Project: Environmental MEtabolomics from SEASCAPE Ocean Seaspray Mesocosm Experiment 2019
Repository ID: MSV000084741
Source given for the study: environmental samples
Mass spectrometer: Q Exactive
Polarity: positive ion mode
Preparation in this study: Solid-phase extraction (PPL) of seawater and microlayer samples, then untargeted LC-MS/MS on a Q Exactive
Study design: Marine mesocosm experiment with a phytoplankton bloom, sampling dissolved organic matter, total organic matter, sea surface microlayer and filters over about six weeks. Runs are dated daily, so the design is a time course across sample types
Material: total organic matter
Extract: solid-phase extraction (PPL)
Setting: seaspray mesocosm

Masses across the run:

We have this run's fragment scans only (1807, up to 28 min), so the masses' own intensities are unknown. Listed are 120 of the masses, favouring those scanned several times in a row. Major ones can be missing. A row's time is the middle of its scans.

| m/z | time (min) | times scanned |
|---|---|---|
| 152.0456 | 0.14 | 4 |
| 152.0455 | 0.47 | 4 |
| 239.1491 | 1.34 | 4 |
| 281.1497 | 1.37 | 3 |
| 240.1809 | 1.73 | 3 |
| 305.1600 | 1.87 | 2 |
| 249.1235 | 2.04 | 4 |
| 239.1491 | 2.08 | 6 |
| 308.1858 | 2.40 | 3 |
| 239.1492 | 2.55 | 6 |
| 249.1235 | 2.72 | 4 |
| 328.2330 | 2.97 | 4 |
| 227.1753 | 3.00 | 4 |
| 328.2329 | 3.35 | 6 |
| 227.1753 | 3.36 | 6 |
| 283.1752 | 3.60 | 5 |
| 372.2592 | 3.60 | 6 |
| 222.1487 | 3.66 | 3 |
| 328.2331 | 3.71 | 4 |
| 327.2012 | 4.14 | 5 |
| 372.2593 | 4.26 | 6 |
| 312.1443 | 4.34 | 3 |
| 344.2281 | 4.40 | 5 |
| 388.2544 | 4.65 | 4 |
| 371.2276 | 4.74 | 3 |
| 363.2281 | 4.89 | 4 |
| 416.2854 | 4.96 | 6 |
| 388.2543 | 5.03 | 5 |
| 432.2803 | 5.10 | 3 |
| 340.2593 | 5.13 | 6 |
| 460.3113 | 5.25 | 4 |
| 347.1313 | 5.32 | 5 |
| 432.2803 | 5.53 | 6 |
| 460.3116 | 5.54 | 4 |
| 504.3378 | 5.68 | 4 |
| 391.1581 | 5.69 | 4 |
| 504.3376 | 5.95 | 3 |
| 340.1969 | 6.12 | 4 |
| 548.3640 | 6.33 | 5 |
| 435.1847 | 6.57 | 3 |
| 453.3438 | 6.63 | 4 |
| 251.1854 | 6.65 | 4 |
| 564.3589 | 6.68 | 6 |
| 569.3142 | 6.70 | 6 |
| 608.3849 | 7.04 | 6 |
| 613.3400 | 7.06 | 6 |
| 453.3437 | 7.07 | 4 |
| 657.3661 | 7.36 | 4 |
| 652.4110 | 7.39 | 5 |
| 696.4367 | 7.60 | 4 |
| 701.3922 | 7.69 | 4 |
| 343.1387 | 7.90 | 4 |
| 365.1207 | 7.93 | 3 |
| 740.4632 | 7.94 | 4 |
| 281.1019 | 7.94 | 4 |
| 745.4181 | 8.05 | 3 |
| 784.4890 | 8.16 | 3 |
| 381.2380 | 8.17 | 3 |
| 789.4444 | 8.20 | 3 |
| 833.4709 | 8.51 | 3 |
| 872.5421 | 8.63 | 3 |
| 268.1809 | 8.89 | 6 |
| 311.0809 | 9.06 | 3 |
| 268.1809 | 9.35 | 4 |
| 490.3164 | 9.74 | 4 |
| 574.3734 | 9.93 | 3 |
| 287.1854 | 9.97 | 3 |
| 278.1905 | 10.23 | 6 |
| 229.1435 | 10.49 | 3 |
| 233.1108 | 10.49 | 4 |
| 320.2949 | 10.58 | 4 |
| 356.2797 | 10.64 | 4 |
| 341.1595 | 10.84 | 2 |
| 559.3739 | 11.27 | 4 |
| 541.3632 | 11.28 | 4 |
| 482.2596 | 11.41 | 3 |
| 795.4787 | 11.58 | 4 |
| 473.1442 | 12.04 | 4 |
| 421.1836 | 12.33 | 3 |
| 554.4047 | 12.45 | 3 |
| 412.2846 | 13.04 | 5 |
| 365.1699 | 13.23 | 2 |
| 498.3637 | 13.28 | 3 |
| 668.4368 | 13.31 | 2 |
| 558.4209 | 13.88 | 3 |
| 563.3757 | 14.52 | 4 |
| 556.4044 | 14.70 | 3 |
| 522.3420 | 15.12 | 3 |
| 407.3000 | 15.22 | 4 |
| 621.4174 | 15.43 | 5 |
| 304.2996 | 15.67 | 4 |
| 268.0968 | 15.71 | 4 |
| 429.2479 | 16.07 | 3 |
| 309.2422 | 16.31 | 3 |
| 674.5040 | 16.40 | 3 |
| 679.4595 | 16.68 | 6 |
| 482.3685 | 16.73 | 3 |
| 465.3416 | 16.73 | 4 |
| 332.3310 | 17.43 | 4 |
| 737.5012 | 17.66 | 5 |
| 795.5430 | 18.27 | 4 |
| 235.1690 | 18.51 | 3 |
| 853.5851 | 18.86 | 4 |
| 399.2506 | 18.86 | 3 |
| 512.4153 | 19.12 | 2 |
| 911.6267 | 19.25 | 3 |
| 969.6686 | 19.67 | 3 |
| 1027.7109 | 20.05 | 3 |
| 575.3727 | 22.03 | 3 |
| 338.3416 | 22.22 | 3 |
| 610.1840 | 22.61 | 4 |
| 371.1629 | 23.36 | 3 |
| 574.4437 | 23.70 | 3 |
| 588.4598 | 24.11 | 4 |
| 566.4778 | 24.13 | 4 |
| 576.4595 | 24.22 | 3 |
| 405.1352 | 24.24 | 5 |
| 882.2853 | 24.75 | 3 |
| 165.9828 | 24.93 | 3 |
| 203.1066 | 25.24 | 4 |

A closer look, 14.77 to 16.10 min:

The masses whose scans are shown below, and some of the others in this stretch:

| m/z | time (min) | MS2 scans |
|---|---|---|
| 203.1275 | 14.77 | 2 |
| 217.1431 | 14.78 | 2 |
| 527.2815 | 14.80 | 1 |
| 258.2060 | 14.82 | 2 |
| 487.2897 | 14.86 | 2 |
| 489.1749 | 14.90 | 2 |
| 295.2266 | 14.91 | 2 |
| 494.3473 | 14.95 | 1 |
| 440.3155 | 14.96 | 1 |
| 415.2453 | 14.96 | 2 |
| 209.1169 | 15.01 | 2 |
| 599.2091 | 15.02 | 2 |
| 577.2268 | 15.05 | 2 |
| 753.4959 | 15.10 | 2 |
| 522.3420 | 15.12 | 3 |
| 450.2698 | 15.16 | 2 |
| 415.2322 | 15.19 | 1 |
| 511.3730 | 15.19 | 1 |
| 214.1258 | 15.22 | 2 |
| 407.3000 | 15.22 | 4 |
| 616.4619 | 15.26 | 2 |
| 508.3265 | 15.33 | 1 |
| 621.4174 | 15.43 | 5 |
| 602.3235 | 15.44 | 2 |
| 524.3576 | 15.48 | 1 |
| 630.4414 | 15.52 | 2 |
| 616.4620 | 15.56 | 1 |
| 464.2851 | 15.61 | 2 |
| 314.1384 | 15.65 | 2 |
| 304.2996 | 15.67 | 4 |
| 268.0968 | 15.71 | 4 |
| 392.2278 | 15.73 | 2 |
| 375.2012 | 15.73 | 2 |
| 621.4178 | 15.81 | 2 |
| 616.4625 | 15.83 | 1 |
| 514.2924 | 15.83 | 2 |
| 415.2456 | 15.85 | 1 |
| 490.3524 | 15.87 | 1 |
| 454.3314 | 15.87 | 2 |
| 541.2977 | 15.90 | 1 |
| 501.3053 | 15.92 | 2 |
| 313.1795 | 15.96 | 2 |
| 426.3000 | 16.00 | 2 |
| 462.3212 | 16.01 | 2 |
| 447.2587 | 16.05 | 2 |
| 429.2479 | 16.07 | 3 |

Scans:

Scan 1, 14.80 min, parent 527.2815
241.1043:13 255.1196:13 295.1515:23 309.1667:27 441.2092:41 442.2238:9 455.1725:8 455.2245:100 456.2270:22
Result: Assigned product ions: 455.2245 C21H36NaO9+, 441.2092 C20H34NaO9+, 309.1667 C15H26NaO5+, 295.1515 C14H24NaO5+, 255.1196 C11H20NaO5+, 241.1043 C10H18NaO5+. C25H44NaO10+; most likely C25H44O10 as [M+Na]+. No structure assigned. Estimated probability 0.86.
Ranked candidates for C25H44O10 [M+Na]+: CCC(O)COC(=O)CCCCC(=O)OCC(C)(C)COC(=O)CCCCC(=O)OCC(O)CC (in silico) 0.09 | CC(C)(COC(=O)CCCCC(=O)OCCCCO)COC(=O)CCCCC(=O)OCCCCO (in silico) 0.03 | something else 0.88

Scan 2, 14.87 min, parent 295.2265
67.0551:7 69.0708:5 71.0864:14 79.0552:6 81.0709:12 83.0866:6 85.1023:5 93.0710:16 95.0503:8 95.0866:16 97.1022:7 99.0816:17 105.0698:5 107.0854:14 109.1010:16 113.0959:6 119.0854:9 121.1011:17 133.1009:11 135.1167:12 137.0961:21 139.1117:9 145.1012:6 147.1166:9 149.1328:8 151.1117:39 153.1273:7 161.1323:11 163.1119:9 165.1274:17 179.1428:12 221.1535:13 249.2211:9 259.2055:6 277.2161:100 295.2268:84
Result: Fragment formulas: 277.2161 C18H29O2+, 151.1117 C10H15O+, 137.0961 C9H13O+. C18H31O3+; most likely C18H30O3 as [M+H]+. No structure assigned. Estimated probability 0.99.

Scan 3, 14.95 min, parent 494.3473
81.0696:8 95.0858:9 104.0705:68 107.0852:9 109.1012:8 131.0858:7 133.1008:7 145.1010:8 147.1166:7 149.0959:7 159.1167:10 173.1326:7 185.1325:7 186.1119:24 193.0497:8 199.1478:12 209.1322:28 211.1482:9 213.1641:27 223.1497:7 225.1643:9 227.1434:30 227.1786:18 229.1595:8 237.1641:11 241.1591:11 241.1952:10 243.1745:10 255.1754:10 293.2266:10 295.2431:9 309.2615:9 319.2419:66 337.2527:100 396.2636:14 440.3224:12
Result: Fragment formulas: 227.1434 C16H19O+, 209.1322 C16H17+, 104.0705 C4H10NO2+. Ion formula C28H48NO6+; adduct and structure open. Estimated probability 1.00.

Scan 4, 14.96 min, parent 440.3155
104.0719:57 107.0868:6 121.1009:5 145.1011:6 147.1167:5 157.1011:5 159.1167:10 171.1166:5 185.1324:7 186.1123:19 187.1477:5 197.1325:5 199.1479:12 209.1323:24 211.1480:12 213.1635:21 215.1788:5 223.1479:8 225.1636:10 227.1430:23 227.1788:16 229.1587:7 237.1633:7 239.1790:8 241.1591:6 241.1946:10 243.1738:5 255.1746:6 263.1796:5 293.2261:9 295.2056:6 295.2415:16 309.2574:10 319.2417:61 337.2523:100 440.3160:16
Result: Peaks explained: 337.2523 C24H33O+, 319.2417 C24H31+, 227.1430 C16H19O+, 213.1635 C16H21+, 209.1323 C16H17+, 186.1123 C9H16NO3+. C28H42NO3+; most likely C28H45NO5 as [M+H-2H2O]+. No structure assigned. Estimated probability 0.85.

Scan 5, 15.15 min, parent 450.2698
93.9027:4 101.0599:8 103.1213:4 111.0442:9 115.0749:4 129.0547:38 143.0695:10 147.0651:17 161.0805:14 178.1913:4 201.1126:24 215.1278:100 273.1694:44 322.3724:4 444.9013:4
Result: Fragments: 273.1694 C14H25O5+, 215.1278 C11H19O4+, 201.1126 C10H17O4+, 129.0547 C6H9O3+. C21H40NO9+; most likely C21H36O9 as [M+NH4]+. No structure assigned. Estimated probability 0.96.

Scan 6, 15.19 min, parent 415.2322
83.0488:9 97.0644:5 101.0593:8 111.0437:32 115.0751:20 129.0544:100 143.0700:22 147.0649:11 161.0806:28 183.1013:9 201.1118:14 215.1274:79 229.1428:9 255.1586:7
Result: Assigned ions: 215.1274 C11H19O4+, 161.0806 C7H13O4+, 129.0544 C6H9O3+, 111.0437 C6H7O2+. Ion formula C21H35O8+; adduct and structure open. Estimated probability 0.96.

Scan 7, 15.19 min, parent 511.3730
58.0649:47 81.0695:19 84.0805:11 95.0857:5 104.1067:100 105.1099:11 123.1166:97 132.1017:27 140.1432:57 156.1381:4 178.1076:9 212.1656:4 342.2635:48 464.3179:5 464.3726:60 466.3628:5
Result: Fragment formulas: 123.1166 C9H15+, 104.1067 C5H14NO+. Ion formula C28H51N2O6+; adduct and structure open. Estimated probability 0.97.

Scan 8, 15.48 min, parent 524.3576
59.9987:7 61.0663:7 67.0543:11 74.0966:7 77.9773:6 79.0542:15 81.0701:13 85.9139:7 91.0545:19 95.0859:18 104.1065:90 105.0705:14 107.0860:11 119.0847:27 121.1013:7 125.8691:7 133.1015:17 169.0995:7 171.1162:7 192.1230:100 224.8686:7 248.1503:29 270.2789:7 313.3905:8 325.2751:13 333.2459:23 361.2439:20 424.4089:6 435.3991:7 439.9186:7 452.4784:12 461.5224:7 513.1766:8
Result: Best ion formula, uncertain: C29H50NO7+. The call may need more than this one scan. Estimated probability 0.57.

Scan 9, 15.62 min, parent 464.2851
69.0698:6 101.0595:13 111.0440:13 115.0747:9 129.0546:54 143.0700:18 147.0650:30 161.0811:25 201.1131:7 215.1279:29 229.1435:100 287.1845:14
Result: C22H42NO9+; most likely C22H38O9 as [M+NH4]+. No structure assigned. Estimated probability 0.95.

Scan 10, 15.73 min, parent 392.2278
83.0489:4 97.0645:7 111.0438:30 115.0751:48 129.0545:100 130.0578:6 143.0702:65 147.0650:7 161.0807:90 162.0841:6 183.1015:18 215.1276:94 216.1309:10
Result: C18H34NO8+; most likely C18H30O8 as [M+NH4]+. No structure assigned. Estimated probability 0.98.
Ranked candidates for C18H30O8 [M+NH4]+: COC(=O)CCCCC(=O)OCCCCOC(=O)CCCCC(=O)OC 0.31 | something else 0.69

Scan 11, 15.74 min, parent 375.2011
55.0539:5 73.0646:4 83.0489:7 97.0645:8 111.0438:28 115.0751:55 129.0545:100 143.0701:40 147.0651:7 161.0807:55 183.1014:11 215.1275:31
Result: Comes out with scan 10, and together they fit one molecule, C18H30O8, as [M+NH4]+ there and [M+H]+ here. That would make the ion C18H31O8+.

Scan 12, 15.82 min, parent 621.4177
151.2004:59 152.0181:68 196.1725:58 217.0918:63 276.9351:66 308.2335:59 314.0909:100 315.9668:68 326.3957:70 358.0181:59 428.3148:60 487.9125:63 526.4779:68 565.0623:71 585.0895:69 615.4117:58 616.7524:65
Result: Ion formula C30H62NaO11+; adduct and structure open. This ion alone may not settle the call.

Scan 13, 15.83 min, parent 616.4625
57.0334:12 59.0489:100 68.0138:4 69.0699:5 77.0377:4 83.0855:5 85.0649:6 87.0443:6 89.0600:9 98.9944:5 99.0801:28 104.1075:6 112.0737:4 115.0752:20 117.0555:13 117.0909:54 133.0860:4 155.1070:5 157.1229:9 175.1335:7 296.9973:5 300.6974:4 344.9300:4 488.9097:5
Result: Peaks explained: 117.0909 C6H13O2+, 117.0555 C5H9O3+, 115.0752 C6H11O2+, 99.0801 C6H11O+, 59.0489 C3H7O+, 57.0334 C3H5O+. Likely PPG (10), CC(O)COC(C)COC(C)COC(C)COC(C)COC(C)COC(C)COC(C)COC(C)COC(C)CO (C30H62O11, [M+NH4]+). Estimated probability 0.83.
Ranked candidates for C30H62O11 [M+NH4]+: PPG (10), CC(O)COC(C)COC(C)COC(C)COC(C)COC(C)COC(C)COC(C)COC(C)COC(C)CO 0.83 | something else 0.17

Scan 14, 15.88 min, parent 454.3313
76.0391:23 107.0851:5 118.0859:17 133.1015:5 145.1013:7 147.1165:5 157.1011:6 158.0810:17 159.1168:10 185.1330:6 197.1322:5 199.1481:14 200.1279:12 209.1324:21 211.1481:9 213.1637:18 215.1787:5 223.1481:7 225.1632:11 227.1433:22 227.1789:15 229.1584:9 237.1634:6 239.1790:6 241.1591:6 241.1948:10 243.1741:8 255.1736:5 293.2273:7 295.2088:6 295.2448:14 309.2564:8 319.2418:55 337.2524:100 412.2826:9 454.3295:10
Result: Peaks explained: 337.2524 C24H33O+, 319.2418 C24H31+, 227.1433 C16H19O+, 76.0391 C2H6NO2+. C29H44NO3+; most likely C29H47NO5 as [M+H-2H2O]+. No structure assigned. Estimated probability 0.72.

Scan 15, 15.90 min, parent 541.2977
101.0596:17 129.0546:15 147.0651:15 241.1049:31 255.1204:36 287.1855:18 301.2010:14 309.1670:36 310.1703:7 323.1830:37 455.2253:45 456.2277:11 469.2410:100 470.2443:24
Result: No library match. Formula: undetermined. Fragments with one fitting formula: 147.0651 C6H11O4+, 129.0546 C6H9O3+, 101.0596 C5H9O2+.

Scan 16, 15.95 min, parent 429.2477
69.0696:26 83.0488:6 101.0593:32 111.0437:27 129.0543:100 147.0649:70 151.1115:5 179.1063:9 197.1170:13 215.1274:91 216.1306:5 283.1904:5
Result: Peaks explained: 215.1274 C11H19O4+, 147.0649 C6H11O4+, 129.0543 C6H9O3+. Ion formula C22H37O8+; adduct and structure open. Estimated probability 0.99.

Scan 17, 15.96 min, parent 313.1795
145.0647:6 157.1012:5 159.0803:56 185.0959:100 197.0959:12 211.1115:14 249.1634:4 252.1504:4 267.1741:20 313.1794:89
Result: Assigned product ions: 267.1741 C19H23O+, 185.0959 C13H13O+, 159.0803 C11H11O+. Ion formula C20H25O3+; adduct and structure open. Estimated probability 1.00.

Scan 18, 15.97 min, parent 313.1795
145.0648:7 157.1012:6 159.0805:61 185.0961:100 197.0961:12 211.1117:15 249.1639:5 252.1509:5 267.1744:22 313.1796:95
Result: Ion formula C20H25O3+; adduct and structure open. Estimated probability 1.00.

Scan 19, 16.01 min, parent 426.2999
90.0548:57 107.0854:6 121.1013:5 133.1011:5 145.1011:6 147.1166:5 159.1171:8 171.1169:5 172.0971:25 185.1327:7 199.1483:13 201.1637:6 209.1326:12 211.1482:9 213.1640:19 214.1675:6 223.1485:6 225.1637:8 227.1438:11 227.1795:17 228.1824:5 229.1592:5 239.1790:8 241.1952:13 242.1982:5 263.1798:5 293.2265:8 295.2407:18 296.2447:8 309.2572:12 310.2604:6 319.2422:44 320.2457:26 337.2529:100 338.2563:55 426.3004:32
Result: Peaks explained: 337.2529 C24H33O+, 319.2422 C24H31+, 90.0548 C3H8NO2+. C27H40NO3+; most likely C27H43NO5 as [M+H-2H2O]+. No structure assigned. Estimated probability 0.90.

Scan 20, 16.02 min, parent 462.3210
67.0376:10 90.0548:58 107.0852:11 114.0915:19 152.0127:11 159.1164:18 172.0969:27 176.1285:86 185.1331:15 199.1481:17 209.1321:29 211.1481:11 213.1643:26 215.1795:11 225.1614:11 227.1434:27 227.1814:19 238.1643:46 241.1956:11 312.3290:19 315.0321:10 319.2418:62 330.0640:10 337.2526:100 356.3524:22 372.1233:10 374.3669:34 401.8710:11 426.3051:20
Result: Elutes with scan 19, and together they fit one molecule, C27H43NO5, as [M+H-2H2O]+ there and [M+H]+ here. That would make the ion C27H44NO5+.

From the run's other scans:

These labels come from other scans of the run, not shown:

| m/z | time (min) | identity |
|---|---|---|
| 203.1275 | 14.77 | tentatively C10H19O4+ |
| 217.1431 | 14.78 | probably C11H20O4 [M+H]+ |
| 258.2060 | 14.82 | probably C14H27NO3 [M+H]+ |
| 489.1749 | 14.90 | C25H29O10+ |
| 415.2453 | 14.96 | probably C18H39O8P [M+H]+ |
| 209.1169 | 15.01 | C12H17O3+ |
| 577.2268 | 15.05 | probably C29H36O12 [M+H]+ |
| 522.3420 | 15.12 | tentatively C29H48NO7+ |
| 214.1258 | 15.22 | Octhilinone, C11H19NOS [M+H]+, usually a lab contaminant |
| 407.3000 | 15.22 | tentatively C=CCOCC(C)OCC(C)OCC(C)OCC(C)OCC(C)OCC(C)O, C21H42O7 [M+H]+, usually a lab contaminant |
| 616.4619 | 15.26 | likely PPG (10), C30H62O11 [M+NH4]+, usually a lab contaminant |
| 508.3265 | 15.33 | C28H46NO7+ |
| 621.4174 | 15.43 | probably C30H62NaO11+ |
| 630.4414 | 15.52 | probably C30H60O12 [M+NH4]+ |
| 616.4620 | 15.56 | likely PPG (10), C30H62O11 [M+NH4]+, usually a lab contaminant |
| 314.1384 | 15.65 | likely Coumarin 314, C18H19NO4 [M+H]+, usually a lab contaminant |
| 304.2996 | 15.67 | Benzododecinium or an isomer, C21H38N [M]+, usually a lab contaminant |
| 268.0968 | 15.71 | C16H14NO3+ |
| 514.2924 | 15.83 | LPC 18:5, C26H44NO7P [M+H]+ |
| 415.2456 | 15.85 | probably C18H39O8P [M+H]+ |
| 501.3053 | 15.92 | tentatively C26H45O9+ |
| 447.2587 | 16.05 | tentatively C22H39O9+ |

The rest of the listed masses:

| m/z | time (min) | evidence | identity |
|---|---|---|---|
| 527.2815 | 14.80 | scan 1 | probably C25H44O10 [M+Na]+ |
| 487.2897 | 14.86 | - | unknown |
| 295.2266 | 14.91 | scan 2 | probably C18H30O3 [M+H]+ |
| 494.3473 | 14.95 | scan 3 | C28H48NO6+ |
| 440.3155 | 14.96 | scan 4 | probably C28H45NO5 [M+H-2H2O]+ |
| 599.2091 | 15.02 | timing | probably [M+Na]+ of the molecule that gives 577.2268 (C29H36O12) |
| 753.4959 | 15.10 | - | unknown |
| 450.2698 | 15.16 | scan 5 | probably C21H36O9 [M+NH4]+ |
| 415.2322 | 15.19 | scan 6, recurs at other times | C21H35O8+ (perhaps background, or a peak's tail) |
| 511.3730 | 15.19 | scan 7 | C28H51N2O6+ |
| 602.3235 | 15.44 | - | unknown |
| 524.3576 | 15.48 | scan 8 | tentatively C29H50NO7+ |
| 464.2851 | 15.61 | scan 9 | probably C22H38O9 [M+NH4]+ |
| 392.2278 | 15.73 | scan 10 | probably C18H30O8 [M+NH4]+ |
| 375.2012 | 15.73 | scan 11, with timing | probably [M+H]+ of the molecule that gives 392.2278 (C18H30O8) |
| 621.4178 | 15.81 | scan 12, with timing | probably [M+Na]+ of the molecule that gives 616.4625 (likely PPG (10)), usually a lab contaminant |
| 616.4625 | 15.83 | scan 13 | likely PPG (10), C30H62O11 [M+NH4]+, usually a lab contaminant |
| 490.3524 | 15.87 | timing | probably [M+H]+ of the molecule that gives 454.3314 (C29H47NO5) |
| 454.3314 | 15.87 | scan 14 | probably C29H47NO5 [M+H-2H2O]+ |
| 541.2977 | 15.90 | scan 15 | unknown |
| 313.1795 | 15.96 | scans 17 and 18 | C20H25O3+ |
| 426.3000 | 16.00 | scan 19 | probably C27H43NO5 [M+H-2H2O]+ |
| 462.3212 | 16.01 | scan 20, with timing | probably [M+H]+ of the molecule that gives 426.3000 (C27H43NO5) |
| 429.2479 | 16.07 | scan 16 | C22H37O8+ |

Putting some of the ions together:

- At 15.05 min, 2 masses probably come from one molecule, C29H36O12: 577.2268 [M+H]+ and 599.2091 [M+Na]+.
- At 15.73 min, 2 masses probably come from one molecule, C18H30O8: 392.2278 [M+NH4]+ and 375.2012 [M+H]+.
- At 15.83 min, 2 masses probably come from one molecule, likely PPG (10) (C30H62O11), usually a lab contaminant: 616.4625 [M+NH4]+ and 621.4178 [M+Na]+.
- At 15.87 min, 2 masses probably come from one molecule, C29H47NO5: 454.3314 [M+H-2H2O]+ and 490.3524 [M+H]+.
- At 16.00 min, 2 masses probably come from one molecule, C27H43NO5: 426.3000 [M+H-2H2O]+ and 462.3212 [M+H]+.